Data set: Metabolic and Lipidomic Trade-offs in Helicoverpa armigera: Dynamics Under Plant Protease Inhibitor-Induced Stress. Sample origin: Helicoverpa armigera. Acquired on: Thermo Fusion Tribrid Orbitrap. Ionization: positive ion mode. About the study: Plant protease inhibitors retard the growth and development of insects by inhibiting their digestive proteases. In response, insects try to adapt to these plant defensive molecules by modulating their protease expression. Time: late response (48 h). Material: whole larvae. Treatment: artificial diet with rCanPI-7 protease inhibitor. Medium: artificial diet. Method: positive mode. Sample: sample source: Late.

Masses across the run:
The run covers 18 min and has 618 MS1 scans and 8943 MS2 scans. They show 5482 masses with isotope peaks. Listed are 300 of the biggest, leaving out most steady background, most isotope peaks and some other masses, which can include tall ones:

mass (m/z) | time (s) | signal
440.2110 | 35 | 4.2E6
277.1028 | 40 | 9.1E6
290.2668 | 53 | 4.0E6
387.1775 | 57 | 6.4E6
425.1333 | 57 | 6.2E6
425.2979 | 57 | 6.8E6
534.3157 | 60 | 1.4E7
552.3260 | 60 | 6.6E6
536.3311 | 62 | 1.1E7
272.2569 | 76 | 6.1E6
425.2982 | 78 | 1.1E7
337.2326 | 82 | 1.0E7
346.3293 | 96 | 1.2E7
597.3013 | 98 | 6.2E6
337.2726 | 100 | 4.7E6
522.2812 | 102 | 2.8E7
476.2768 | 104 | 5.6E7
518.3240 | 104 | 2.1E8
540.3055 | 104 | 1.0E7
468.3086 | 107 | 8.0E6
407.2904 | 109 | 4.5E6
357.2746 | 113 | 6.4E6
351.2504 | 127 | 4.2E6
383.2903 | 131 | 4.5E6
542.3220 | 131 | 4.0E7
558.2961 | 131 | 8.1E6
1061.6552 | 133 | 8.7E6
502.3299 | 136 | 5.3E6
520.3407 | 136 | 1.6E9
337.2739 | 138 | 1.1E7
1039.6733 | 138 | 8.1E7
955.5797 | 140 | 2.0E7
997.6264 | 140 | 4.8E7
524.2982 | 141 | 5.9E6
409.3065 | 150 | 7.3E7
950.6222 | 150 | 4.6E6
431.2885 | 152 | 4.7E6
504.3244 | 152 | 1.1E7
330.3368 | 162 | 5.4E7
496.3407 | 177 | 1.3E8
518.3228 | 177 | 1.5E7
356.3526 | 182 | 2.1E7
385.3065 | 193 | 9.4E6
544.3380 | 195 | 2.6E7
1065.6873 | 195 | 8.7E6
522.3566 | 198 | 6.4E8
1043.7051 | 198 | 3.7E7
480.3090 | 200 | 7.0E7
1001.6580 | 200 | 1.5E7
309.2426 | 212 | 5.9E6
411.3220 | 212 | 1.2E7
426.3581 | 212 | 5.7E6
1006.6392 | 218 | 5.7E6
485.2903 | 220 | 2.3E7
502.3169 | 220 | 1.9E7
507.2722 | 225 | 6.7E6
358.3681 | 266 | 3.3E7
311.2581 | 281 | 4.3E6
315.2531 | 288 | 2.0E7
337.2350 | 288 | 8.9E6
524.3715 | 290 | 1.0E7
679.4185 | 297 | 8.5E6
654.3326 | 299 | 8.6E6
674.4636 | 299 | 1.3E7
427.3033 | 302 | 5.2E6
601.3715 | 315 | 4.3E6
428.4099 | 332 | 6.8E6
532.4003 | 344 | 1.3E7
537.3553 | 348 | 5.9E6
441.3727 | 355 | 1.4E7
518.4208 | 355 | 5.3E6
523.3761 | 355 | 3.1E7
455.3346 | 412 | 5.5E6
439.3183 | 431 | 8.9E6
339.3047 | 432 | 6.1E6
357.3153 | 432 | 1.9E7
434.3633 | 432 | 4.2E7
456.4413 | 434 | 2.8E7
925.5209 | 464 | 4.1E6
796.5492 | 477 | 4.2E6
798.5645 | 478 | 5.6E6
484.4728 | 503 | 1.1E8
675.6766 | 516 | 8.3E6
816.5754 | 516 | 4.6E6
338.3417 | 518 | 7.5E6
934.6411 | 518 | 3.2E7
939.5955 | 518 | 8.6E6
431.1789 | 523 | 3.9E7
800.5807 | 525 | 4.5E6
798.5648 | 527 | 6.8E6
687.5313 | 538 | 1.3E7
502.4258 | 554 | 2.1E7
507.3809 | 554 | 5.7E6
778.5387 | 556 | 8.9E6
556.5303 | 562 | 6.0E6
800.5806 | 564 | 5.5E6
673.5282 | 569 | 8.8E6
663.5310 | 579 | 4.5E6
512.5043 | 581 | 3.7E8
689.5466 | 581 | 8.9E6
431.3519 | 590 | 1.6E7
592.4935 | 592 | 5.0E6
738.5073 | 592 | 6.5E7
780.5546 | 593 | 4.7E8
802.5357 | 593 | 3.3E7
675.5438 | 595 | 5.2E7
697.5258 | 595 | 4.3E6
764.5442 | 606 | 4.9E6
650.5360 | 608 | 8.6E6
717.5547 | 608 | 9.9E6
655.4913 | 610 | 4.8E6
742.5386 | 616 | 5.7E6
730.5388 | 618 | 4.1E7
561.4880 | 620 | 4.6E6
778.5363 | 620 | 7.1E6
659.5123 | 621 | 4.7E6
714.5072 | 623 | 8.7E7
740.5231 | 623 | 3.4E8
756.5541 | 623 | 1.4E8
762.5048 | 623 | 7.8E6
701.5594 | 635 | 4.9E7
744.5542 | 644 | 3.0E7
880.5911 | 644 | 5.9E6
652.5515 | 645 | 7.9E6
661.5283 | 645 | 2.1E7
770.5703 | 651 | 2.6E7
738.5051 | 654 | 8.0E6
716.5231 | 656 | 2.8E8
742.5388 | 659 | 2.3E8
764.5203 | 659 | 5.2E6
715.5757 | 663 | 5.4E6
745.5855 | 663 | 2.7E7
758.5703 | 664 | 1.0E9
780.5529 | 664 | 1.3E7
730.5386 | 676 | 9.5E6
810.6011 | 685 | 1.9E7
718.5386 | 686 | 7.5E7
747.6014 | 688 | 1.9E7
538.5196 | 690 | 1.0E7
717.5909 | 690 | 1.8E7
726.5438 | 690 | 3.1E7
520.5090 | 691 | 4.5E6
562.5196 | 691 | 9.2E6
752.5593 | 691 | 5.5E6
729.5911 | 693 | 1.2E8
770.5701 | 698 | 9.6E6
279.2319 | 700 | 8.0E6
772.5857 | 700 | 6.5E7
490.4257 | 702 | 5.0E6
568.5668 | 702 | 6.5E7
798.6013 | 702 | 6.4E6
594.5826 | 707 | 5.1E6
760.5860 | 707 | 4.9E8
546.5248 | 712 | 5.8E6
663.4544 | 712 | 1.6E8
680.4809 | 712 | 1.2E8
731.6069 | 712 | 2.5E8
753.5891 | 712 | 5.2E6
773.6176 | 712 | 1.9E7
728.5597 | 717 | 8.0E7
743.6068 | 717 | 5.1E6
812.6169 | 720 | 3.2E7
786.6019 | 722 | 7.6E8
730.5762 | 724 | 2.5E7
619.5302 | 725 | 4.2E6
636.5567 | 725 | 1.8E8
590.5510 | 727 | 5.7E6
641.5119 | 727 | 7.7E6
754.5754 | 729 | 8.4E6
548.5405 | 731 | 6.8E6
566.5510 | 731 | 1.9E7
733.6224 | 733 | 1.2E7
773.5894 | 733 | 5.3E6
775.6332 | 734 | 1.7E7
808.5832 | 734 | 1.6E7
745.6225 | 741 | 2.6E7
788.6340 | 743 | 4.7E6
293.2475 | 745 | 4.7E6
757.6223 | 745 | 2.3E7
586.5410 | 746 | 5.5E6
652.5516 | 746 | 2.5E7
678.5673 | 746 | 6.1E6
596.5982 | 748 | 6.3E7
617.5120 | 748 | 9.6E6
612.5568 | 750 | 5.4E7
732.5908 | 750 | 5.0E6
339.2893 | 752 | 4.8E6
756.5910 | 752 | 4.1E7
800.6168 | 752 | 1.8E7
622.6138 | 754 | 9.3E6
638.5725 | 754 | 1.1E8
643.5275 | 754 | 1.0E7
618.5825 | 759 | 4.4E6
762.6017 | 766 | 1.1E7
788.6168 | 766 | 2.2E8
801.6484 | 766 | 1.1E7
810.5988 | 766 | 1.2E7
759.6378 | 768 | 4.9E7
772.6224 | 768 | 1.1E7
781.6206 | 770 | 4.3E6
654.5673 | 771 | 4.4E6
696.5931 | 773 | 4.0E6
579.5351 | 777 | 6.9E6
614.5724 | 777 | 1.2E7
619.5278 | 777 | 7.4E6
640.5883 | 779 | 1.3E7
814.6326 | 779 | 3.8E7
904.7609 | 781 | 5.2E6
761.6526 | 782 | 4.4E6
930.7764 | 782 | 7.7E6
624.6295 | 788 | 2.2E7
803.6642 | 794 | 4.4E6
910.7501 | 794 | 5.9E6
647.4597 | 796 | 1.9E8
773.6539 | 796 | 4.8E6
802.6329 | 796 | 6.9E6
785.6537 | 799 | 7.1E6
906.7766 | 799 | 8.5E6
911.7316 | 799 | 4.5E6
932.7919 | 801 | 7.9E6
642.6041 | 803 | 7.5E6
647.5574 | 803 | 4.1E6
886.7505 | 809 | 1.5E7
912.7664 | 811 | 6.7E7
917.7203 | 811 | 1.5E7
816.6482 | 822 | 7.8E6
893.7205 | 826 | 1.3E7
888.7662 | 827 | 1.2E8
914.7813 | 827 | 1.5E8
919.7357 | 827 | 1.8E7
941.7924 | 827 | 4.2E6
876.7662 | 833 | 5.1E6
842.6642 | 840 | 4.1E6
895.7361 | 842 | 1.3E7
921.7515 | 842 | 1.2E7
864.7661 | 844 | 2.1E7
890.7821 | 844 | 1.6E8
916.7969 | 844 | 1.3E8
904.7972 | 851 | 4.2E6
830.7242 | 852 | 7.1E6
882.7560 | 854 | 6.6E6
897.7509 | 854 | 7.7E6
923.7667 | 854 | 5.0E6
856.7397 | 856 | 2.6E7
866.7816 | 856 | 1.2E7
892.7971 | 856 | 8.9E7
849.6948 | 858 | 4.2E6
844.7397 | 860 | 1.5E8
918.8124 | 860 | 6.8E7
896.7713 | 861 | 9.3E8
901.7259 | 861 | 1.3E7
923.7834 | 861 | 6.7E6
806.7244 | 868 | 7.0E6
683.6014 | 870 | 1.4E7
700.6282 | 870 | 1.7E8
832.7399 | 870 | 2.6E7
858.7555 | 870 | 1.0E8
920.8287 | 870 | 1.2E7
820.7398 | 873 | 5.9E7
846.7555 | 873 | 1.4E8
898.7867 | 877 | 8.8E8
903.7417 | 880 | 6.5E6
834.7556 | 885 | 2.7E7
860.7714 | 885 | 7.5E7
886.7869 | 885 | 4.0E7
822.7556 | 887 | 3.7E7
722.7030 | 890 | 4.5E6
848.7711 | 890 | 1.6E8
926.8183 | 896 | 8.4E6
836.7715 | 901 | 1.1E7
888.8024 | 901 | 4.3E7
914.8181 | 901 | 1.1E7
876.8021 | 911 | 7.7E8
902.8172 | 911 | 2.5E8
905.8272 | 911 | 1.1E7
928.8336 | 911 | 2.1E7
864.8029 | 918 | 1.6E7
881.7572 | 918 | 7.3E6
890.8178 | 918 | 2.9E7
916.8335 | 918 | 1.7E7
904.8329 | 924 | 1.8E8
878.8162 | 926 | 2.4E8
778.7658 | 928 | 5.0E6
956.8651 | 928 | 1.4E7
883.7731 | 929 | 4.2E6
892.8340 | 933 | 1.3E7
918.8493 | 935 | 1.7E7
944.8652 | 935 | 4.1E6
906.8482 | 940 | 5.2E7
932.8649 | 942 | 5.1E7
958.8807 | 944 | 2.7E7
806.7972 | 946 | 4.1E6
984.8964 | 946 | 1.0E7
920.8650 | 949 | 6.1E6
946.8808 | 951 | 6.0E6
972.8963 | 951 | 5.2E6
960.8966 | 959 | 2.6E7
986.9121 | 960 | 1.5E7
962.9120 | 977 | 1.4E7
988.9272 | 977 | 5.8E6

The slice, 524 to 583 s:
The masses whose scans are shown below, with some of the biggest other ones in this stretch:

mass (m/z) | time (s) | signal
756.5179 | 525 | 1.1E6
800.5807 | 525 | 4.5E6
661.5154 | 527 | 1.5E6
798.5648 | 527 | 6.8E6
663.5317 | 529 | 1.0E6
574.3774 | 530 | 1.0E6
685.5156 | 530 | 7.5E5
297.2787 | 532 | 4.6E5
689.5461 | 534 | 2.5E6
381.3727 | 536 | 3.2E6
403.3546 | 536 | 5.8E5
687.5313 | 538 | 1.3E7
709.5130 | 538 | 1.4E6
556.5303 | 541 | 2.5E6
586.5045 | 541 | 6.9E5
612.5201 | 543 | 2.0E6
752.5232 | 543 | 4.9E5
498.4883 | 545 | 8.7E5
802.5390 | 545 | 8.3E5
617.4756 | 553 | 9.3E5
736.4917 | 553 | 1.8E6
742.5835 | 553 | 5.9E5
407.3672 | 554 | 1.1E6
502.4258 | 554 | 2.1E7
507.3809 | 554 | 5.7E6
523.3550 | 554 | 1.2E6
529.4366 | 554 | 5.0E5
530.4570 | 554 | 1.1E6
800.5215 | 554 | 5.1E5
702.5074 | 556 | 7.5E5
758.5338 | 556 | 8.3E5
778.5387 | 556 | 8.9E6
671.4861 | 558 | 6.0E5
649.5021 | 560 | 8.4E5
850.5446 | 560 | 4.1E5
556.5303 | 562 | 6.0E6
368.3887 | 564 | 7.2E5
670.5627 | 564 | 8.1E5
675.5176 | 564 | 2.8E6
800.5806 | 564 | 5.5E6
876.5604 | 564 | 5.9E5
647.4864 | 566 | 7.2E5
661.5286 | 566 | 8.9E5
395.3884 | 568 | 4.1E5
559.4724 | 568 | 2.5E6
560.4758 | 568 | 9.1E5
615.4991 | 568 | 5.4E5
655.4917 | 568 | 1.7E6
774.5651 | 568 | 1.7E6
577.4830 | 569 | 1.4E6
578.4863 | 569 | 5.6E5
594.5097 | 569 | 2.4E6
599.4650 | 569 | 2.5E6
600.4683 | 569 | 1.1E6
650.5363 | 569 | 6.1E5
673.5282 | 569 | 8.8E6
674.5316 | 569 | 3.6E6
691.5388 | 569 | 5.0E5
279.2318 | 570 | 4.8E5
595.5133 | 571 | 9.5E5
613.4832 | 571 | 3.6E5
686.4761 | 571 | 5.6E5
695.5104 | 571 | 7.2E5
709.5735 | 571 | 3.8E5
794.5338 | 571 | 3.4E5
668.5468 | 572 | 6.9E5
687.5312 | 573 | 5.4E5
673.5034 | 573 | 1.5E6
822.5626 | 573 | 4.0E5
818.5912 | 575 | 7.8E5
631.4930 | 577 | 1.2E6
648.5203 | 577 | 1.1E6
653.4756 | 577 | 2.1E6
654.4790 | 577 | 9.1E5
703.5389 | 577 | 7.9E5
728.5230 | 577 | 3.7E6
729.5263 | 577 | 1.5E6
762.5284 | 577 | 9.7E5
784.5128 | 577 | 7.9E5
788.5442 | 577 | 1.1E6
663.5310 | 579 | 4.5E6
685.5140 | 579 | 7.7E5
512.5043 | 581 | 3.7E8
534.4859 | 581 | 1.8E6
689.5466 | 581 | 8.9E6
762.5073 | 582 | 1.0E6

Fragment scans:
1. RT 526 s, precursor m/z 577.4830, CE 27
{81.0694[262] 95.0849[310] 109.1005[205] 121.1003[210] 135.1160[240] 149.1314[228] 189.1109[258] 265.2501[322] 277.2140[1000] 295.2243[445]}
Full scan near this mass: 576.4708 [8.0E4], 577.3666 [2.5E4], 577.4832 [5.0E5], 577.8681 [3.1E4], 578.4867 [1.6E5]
Best ion formula, uncertain: C36H65O5+. This scan alone may not settle the call.
Fragment ions: 81.0694 C6H9+; 95.0849 C7H11+; 109.1005 C8H13+; 121.1003 C9H13+; 135.1160 C10H15+; 149.1314 C11H17+; 189.1109 C9H17O4+; 265.2501 C18H33O+; 277.2140 C18H29O2+; 295.2243 C18H31O3+

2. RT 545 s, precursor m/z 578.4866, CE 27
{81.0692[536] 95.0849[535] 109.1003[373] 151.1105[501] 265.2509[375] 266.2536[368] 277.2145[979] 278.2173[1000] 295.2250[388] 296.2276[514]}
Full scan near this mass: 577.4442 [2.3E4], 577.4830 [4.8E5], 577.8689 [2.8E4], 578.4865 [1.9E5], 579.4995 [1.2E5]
Best ion formula, uncertain: C36H65O5+. The selected precursor is its M+1 isotope peak.

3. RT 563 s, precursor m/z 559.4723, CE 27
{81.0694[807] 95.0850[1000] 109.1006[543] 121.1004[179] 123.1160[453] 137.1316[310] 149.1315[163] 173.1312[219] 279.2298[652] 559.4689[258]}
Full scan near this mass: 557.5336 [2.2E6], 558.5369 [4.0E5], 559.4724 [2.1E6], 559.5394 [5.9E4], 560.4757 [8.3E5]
This mass peaks at the same time as that of scan 1, and the two masses fit one molecule, C36H64O5, as [M+H]+ there and [M+H-H2O]+ here. The ion is then C36H63O4+.
Fragment ions: 81.0694 C6H9+; 95.0850 C7H11+; 109.1006 C8H13+; 121.1004 C9H13+; 123.1160 C9H15+; 137.1316 C10H17+; 149.1315 C11H17+; 173.1312 C13H17+; 279.2298 C18H31O2+; 559.4689 C36H63O4+ precursor

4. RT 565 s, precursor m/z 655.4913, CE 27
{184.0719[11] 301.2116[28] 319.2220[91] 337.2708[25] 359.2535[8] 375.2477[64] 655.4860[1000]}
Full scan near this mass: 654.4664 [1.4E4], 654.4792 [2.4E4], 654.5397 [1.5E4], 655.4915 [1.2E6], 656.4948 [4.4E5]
Best ion formula, uncertain: C39H68NaO6+.
Fragment ions: 301.2116 C18H30NaO2+; 319.2220 C18H32NaO3+; 337.2708 C21H37O3+; 359.2535 C21H36NaO3+; 375.2477 C21H36NaO4+; 655.4860 C39H68NaO6+ precursor

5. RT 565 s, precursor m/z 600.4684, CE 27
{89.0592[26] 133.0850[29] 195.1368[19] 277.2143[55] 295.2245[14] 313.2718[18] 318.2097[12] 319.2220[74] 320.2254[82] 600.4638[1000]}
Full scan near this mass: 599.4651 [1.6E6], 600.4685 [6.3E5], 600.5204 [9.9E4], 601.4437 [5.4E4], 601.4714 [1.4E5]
Best ion formula, uncertain: C30H66NO10+.
Fragment ions: 89.0592 C4H9O2+; 133.0850 C6H13O3+; 195.1368 C12H19O2+; 277.2143 C18H29O2+; 295.2245 C18H31O3+; 313.2718 C19H37O3+; 600.4638 C30H66NO10+ precursor

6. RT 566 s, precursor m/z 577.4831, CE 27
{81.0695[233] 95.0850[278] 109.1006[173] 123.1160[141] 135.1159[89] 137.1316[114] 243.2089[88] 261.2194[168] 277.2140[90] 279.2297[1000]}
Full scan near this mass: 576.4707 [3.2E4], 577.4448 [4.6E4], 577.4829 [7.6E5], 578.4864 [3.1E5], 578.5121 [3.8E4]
Best ion formula, uncertain: C36H65O5+.
Fragment ions: 81.0695 C6H9+; 95.0850 C7H11+; 109.1006 C8H13+; 123.1160 C9H15+; 135.1159 C10H15+; 137.1316 C10H17+; 243.2089 C18H27+; 261.2194 C18H29O+; 277.2140 C18H29O2+; 279.2297 C18H31O2+

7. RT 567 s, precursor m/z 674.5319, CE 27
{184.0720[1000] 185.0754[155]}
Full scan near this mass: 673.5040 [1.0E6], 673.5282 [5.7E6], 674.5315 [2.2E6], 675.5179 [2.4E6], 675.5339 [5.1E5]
[M+H]+ of SM 32:2;O2, C37H73N2O6P. The selected precursor is its M+1 isotope peak.

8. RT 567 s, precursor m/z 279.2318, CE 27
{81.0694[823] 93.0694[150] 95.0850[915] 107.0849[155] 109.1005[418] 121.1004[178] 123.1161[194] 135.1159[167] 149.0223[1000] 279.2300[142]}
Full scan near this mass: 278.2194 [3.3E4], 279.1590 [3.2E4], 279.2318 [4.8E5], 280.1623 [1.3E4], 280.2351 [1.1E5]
The ion is C18H31O2+. Class: Fatty Acyls. May be an in-source fragment.
Fragment ions: 81.0694 C6H9+; 93.0694 C7H9+; 95.0850 C7H11+; 107.0849 C8H11+; 109.1005 C8H13+; 121.1004 C9H13+; 123.1161 C9H15+; 135.1159 C10H15+; 279.2300 C18H31O2+ precursor

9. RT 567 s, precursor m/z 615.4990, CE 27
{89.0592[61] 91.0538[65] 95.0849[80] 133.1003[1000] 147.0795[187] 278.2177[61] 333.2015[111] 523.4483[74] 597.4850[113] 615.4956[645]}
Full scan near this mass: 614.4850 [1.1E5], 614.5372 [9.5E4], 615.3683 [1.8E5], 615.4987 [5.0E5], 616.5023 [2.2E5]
Best ion formula, uncertain: C39H67O5+.
Fragment ions: 91.0538 C7H7+; 95.0849 C7H11+; 133.1003 C10H13+; 147.0795 C10H11O+; 523.4483 C36H59O2+ loss of C3H8O3; 597.4850 C39H65O4+ loss of H2O; 615.4956 C39H67O5+ precursor

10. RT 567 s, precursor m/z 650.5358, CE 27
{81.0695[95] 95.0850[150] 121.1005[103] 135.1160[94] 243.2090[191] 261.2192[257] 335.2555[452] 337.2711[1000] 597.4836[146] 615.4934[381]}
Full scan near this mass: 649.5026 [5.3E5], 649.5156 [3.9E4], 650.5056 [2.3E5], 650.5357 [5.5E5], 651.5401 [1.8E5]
C39H72NO6+; most likely C39H68O6 as [M+NH4]+. No structure assigned. Class: Glycerolipids.
Fragment ions: 81.0695 C6H9+; 95.0850 C7H11+; 121.1005 C9H13+; 135.1160 C10H15+; 243.2090 C18H27+; 261.2192 C18H29O+; 335.2555 C21H35O3+; 337.2711 C21H37O3+; 597.4836 C39H65O4+ loss of 2 H2O + NH3; 615.4934 C39H67O5+ loss of H2O + NH3

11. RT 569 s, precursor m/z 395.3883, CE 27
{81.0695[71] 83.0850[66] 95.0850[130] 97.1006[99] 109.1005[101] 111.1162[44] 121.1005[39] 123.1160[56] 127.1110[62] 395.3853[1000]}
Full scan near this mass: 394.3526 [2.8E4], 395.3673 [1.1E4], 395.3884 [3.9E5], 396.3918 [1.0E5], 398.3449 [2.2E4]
A weak lead: FA 26:1, C26H50O2, [M+H]+.
Fragment ions: 81.0695 C6H9+; 83.0850 C6H11+; 95.0850 C7H11+; 97.1006 C7H13+; 109.1005 C8H13+; 111.1162 C8H15+; 121.1005 C9H13+; 123.1160 C9H15+; 127.1110 C8H15O+; 395.3853 C26H51O2+ precursor

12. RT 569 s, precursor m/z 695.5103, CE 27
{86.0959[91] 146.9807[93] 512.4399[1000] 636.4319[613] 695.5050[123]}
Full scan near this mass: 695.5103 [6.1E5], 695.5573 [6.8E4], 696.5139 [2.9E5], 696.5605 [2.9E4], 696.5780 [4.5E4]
[M+Na]+ of SM 32:2;O2, C37H73N2O6P.
Fragment ions: 86.0959 C5H12N+; 146.9807 C2H5NaO4P+; 512.4399 C32H59NNaO2+; 636.4319 C34H64NNaO6P+ loss of C3H9N; 695.5050 C37H73N2NaO6P+ precursor

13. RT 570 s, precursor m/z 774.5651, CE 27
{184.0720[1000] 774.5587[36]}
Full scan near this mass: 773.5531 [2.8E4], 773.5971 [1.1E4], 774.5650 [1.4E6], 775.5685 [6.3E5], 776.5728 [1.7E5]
C42H81NO9P+; most likely C42H80NO9P as [M+H]+. No structure assigned. Class: Glycerophospholipids.
Fragment ions: 184.0720 C5H15NO4P+; 774.5587 C42H81NO9P+ precursor

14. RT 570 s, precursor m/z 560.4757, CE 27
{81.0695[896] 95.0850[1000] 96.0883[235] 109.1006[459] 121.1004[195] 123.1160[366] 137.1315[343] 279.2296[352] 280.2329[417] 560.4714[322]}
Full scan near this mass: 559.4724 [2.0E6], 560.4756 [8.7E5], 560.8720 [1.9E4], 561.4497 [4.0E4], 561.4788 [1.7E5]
Best ion formula, uncertain: C36H63O4+. The selected precursor is its M+1 isotope peak.

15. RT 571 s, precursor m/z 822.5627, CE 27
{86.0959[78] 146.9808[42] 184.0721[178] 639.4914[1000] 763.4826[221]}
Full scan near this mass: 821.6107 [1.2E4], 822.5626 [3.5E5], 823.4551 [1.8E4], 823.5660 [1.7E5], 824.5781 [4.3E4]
Probably PC 36:3;O, C44H82NO9P, as [M+Na]+. This scan alone may not settle the call.
Fragment ions: 86.0959 C5H12N+; 146.9808 C2H5NaO4P+; 763.4826 C41H73NaO9P+ loss of C3H9N

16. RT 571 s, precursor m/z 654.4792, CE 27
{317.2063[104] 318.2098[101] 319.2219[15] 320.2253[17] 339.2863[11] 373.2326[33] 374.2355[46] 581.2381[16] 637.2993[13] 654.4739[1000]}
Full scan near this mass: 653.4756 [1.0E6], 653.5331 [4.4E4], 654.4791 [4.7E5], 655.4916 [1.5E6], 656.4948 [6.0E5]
Best ion formula, uncertain: C39H66NaO6+. The selected precursor is its M+1 isotope peak.

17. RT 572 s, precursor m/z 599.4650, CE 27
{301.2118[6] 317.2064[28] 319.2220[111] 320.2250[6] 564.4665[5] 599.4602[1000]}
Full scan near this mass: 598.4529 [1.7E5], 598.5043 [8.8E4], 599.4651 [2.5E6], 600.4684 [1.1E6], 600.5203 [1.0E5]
This mass peaks at the same time as that of scan 1, and the two masses fit one molecule, C36H64O5, as [M+H]+ there and [M+Na]+ here. The ion is then C36H64NaO5+.
Fragment ions: 301.2118 C18H30NaO2+; 317.2064 C18H30NaO3+; 319.2220 C18H32NaO3+; 599.4602 C36H64NaO5+ precursor

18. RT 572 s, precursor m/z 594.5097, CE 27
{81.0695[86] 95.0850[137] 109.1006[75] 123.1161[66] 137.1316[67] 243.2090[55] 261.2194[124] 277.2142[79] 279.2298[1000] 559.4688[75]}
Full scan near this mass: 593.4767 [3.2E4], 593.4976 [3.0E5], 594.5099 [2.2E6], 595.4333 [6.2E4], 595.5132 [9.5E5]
Comes out with scan 17, and together they fit one molecule, C36H64O5, as [M+Na]+ there and [M+NH4]+ here. The ion is then C36H68NO5+.
Fragment ions: 81.0695 C6H9+; 95.0850 C7H11+; 109.1006 C8H13+; 123.1161 C9H15+; 137.1316 C10H17+; 243.2090 C18H27+; 261.2194 C18H29O+; 277.2142 C18H29O2+; 279.2298 C18H31O2+; 559.4688 C36H63O4+ loss of H2O + NH3

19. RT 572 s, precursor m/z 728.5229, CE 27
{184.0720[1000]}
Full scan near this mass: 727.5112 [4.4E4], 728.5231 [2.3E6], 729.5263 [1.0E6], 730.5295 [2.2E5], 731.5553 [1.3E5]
[M+H]+ of PC 32:3, C40H74NO8P.
Fragment ions: 184.0720 C5H15NO4P+

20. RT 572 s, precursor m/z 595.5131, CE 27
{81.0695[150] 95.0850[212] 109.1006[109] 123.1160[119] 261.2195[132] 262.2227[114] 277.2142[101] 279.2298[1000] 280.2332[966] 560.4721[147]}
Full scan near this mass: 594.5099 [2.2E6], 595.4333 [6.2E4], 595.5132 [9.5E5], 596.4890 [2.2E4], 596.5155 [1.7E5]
C36H68NO5+; most likely C36H64O5 as [M+NH4]+. No structure assigned. The selected precursor is its M+1 isotope peak.

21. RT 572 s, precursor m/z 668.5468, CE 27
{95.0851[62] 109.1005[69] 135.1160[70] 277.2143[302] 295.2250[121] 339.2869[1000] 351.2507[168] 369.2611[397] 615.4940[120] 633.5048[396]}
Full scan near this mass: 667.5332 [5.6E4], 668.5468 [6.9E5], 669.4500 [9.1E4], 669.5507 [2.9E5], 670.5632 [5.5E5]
Best ion formula, uncertain: C39H74NO7+.
Fragment ions: 95.0851 C7H11+; 109.1005 C8H13+; 135.1160 C10H15+; 277.2143 C18H29O2+; 295.2250 C18H31O3+; 339.2869 C21H39O3+; 351.2507 C21H35O4+; 369.2611 C21H37O5+; 615.4940 C39H67O5+ loss of 2 H2O + NH3; 633.5048 C39H69O6+ loss of H2O + NH3

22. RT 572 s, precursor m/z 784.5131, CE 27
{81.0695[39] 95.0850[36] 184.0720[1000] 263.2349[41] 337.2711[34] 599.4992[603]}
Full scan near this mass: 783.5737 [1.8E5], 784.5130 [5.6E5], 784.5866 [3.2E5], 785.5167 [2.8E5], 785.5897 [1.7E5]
[M+H]+ of PS 36:4, C42H74NO10P (rule-based lipid annotation). Sum composition; the individual chains are not resolved.
Fragment ions: 263.2349 C18H31O+; 599.4992 C39H67O4+

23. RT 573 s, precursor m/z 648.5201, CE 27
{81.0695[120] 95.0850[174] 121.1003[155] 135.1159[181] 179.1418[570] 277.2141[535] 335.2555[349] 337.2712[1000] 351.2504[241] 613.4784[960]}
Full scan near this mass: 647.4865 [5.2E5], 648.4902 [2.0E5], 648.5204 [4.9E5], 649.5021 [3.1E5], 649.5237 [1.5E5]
Best ion formula, uncertain: C39H70NO6+.
Fragment ions: 81.0695 C6H9+; 95.0850 C7H11+; 121.1003 C9H13+; 135.1159 C10H15+; 179.1418 C12H19O+; 277.2141 C18H29O2+; 335.2555 C21H35O3+; 337.2712 C21H37O3+; 351.2504 C21H35O4+; 613.4784 C39H65O5+ loss of H2O + NH3

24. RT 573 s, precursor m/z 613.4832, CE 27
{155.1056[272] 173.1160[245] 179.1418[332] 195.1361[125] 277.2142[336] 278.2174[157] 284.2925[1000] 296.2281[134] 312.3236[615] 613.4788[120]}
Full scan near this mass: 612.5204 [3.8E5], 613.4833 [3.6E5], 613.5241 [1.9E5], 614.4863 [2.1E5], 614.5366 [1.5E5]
Best ion formula, uncertain: C39H65O5+. Another ion of the same compound would help confirm this. Some main peaks are unassigned, so the spectrum may be mixed.

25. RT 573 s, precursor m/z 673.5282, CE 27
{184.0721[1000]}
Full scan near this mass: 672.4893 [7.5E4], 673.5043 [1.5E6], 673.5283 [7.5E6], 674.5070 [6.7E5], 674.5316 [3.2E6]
Comes out with scan 12, and the two masses fit one molecule, C37H73N2O6P, as [M+Na]+ there and [M+H]+ here. The ion is then C37H74N2O6P+.
Fragment ions: 184.0721 C5H15NO4P+

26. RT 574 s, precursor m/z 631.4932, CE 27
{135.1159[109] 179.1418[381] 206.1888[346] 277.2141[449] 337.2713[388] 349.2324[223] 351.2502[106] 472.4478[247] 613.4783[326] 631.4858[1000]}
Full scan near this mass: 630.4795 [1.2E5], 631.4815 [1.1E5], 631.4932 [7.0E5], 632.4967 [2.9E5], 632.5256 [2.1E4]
Elutes with scan 23, and the two masses fit one molecule, C39H66O6, as [M+NH4]+ there and [M+H]+ here. So this ion is probably C39H67O6+.
Fragment ions: 135.1159 C10H15+; 179.1418 C12H19O+; 277.2141 C18H29O2+; 337.2713 C21H37O3+; 351.2502 C21H35O4+; 613.4783 C39H65O5+ loss of H2O; 631.4858 C39H67O6+ precursor

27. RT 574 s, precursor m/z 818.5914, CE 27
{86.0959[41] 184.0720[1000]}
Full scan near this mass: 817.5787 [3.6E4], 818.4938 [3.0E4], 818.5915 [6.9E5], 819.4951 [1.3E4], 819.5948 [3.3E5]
Probably PC 36:2;O2, C44H84NO10P, as [M+H]+.
Fragment ions: 86.0959 C5H12N+; 184.0720 C5H15NO4P+

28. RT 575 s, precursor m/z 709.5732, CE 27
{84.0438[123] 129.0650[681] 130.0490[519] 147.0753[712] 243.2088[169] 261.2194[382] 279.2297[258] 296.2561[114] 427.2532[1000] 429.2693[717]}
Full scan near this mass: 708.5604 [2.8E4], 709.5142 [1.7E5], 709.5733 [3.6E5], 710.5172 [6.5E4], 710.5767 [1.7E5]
Best ion formula, uncertain: C41H77N2O7+. Another ion of the same compound would help confirm this.
Fragment ions: 84.0438 C4H6NO+; 129.0650 C5H9N2O2+; 130.0490 C5H8NO3+; 147.0753 C5H11N2O3+; 243.2088 C18H27+; 261.2194 C18H29O+; 279.2297 C18H31O2+; 296.2561 C18H34NO2+; 427.2532 C22H37NO7+•; 429.2693 C22H39NO7+•

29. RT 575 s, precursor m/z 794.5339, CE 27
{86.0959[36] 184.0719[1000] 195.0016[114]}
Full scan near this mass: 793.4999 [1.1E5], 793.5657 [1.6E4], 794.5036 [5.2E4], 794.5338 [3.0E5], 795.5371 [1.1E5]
Probably PC 36:6;O, C44H76NO9P, as [M+H]+.
Fragment ions: 184.0719 C5H15NO4P+

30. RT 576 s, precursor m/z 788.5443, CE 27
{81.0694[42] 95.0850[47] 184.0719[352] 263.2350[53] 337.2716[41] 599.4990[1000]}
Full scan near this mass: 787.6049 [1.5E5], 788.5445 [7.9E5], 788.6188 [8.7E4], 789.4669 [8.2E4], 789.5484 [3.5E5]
The ion is C42H79NO10P+. Class: Glycerophospholipids.
Fragment ions: 81.0694 C6H9+; 95.0850 C7H11+; 184.0719 C5H15NO4P+; 263.2350 C18H31O+; 337.2716 C21H37O3+; 599.4990 C39H67O4+

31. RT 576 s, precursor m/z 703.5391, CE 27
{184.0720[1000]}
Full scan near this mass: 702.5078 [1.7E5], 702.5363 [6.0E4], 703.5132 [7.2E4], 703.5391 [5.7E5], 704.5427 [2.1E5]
A weak lead: SM 33:2;O3, C38H75N2O7P, [M+H]+.
Fragment ions: 184.0720 C5H15NO4P+

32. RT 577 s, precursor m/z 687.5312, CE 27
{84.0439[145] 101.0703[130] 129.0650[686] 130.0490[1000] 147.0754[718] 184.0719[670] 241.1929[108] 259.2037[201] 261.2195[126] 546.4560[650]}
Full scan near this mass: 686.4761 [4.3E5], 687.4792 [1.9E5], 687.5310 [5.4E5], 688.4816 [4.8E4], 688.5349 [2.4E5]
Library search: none. No formula scored well. Fragments with one fitting formula: 147.0754 C5H11N2O3+, 130.0490 C5H8NO3+, 129.0650 C5H9N2O2+, 101.0703 C4H9N2O+, 84.0439 C4H6NO+.

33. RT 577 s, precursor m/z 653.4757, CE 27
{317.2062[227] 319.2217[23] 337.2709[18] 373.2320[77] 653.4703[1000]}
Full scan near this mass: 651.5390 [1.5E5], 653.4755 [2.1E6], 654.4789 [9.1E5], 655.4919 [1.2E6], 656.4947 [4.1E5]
Elutes with scan 23, and the two masses fit one molecule, C39H66O6, as [M+NH4]+ there and [M+Na]+ here. That would make the ion C39H66NaO6+.
Fragment ions: 317.2062 C18H30NaO3+; 319.2217 C18H32NaO3+; 337.2709 C21H37O3+; 373.2320 C21H34NaO4+; 653.4703 C39H66NaO6+ precursor

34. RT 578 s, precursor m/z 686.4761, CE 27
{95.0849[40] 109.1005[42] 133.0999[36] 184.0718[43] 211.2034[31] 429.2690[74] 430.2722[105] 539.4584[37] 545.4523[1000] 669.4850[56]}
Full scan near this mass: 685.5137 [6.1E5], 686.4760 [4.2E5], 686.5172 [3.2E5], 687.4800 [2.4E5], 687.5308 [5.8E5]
Level 3: PE 32:3 | C37H68NO8P | [M+H]+. Sum composition; the individual chains are not resolved.
Fragment ions: 95.0849 C7H11+; 109.1005 C8H13+; 545.4523 C35H61O4+

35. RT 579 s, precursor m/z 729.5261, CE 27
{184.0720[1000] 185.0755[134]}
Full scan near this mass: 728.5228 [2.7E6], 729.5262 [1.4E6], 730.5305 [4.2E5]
[M+H]+ of PC 32:3, C40H74NO8P. The selected precursor is its M+1 isotope peak.

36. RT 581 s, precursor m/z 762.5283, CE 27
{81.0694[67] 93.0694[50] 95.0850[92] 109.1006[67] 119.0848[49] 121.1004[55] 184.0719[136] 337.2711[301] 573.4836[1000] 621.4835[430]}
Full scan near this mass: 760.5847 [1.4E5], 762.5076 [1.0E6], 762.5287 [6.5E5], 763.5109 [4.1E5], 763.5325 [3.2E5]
C40H77NO10P+; most likely C40H73O10P as [M+NH4]+. No structure assigned. Class: Glycerophospholipids.
Fragment ions: 81.0694 C6H9+; 93.0694 C7H9+; 95.0850 C7H11+; 109.1006 C8H13+; 119.0848 C9H11+; 121.1004 C9H13+; 184.0719 C5H15NO4P+; 337.2711 C21H37O3+; 573.4836 C37H65O4+; 621.4835 C34H70O7P+

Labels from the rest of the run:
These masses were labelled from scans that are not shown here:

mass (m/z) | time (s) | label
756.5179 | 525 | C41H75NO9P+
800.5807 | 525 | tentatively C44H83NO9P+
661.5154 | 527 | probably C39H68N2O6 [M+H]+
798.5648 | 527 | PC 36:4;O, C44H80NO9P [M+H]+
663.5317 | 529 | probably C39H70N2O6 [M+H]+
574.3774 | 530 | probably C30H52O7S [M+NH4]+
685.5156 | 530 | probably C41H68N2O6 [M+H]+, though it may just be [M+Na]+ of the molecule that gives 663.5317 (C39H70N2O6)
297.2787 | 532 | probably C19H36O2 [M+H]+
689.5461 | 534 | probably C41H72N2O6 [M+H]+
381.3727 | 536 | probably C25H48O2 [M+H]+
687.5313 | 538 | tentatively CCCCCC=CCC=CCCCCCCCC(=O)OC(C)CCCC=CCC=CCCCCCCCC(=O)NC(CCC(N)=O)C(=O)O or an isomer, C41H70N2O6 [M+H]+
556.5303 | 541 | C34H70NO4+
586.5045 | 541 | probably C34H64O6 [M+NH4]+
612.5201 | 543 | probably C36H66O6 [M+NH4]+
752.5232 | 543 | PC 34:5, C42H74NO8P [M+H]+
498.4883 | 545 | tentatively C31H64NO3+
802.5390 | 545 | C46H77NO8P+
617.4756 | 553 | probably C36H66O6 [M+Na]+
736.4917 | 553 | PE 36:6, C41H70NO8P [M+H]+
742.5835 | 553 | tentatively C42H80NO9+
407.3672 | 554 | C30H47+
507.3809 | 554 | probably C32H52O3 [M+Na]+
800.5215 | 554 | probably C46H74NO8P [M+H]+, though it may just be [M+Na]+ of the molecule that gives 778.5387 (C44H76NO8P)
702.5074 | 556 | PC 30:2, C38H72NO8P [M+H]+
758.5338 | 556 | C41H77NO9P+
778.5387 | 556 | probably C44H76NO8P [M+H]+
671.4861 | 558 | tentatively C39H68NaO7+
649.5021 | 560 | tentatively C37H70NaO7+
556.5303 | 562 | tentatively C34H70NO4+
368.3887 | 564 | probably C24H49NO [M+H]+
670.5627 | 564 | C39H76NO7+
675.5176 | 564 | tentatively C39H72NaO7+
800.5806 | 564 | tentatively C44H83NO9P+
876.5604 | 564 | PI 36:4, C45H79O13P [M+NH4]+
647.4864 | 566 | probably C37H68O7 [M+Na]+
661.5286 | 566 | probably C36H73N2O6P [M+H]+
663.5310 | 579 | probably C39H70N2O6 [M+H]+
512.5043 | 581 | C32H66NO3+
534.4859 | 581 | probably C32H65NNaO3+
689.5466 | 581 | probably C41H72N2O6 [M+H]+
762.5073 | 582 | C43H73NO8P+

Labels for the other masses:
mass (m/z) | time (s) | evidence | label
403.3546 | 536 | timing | probably [M+Na]+ of the molecule that gives 381.3727 (C25H48O2)
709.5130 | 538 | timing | probably [M+Na]+ of the molecule that gives 687.5313 (C41H70N2O6)
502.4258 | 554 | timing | probably [M+NH4]+ of the molecule that gives 507.3809 (C32H52O3)
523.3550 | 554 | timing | probably [M+K]+ of the molecule that gives 507.3809 (C32H52O3)
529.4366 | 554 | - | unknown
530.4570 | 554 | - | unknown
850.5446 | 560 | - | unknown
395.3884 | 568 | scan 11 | tentatively FA 26:1, C26H50O2 [M+H]+
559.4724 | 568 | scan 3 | tentatively C36H63O4+
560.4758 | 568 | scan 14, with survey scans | probably an isotope peak of 559.4724
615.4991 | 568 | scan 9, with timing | probably [M+H-H2O]+ of the molecule that gives 650.5363 (C39H68O6)
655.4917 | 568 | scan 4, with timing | probably [M+Na]+ of the molecule that gives 650.5363 (C39H68O6)
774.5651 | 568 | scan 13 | probably C42H80NO9P [M+H]+
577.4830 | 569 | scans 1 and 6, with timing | probably [M+H]+ of the molecule that gives 599.4650 (C36H64O5)
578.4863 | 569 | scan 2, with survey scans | probably an isotope peak of 577.4830
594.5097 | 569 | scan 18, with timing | probably [M+NH4]+ of the molecule that gives 599.4650 (C36H64O5)
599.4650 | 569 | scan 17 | probably C36H64O5 [M+Na]+
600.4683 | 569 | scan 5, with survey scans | probably an isotope peak of 599.4650, and not the ion that its scan alone suggests
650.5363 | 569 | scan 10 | probably C39H68O6 [M+NH4]+
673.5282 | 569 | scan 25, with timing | probably [M+H]+ of the molecule that gives 695.5104 (SM 32:2;O2)
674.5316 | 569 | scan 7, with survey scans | probably an isotope peak of 673.5282
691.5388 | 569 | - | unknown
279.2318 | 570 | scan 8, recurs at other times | C18H31O2+ (perhaps background, or a peak's tail)
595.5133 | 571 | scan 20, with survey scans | probably an isotope peak of 594.5097
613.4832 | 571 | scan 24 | tentatively C39H65O5+ (the spectrum may be mixed)
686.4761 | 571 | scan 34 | PE 32:3, C37H68NO8P [M+H]+
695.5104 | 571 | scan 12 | SM 32:2;O2, C37H73N2O6P [M+Na]+
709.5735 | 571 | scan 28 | tentatively C41H77N2O7+
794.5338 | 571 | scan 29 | likely PC 36:6;O, C44H76NO9P [M+H]+
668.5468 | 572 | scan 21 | tentatively C39H74NO7+
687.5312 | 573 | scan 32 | unknown
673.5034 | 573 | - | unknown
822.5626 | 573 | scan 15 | likely PC 36:3;O, C44H82NO9P [M+Na]+
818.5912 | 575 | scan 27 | likely PC 36:2;O2, C44H84NO10P [M+H]+
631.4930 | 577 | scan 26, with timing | probably [M+H]+ of the molecule that gives 653.4756 (tentatively C39H66O6)
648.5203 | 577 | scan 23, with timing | probably [M+NH4]+ of the molecule that gives 653.4756 (tentatively C39H66O6)
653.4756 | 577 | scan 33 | tentatively C39H66NaO6+, which with 631.4930 and 648.5203 fits [M+Na]+ of C39H66O6
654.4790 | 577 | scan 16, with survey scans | probably an isotope peak of 653.4756
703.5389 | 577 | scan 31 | tentatively SM 33:2;O3, C38H75N2O7P [M+H]+
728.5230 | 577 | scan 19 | PC 32:3, C40H74NO8P [M+H]+
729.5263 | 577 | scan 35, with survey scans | probably an isotope peak of 728.5230
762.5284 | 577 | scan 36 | probably C40H73O10P [M+NH4]+
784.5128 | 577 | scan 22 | PS 36:4, C42H74NO10P [M+H]+
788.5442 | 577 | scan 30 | C42H79NO10P+
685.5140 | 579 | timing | probably [M+Na]+ of the molecule that gives 663.5310 (C39H70N2O6)

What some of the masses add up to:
- At 536 s, 2 masses probably come from one molecule, C25H48O2: 381.3727 [M+H]+ and 403.3546 [M+Na]+.
- At 538 s, 2 masses probably come from one molecule, tentatively CCCCCC=CCC=CCCCCCCCC(=O)OC(C)CCCC=CCC=CCCCCCCCC(=O)NC(CCC(N)=O)C(=O)O or an isomer (C41H70N2O6): 687.5313 [M+H]+ and 709.5130 [M+Na]+.
- At 554 s, 3 masses probably come from one molecule, C32H52O3: 507.3809 [M+Na]+, 502.4258 [M+NH4]+ and 523.3550 [M+K]+.
- At 569 s, 3 masses probably come from one molecule, C36H64O5: 599.4650 [M+Na]+, 577.4830 [M+H]+ and 594.5097 [M+NH4]+.
- At 569 s, 3 masses probably come from one molecule, C39H68O6: 650.5363 [M+NH4]+, 655.4917 [M+Na]+ and 615.4991 [M+H-H2O]+.
- At 571 s, 2 masses probably come from one molecule, SM 32:2;O2 (C37H73N2O6P): 695.5104 [M+Na]+ and 673.5282 [M+H]+.
- At 577 s, 3 masses probably come from one molecule, C39H66O6: 653.4756 [M+Na]+, 631.4930 [M+H]+ and 648.5203 [M+NH4]+.
- At 579 s, 2 masses probably come from one molecule, C39H70N2O6: 663.5310 [M+H]+ and 685.5140 [M+Na]+.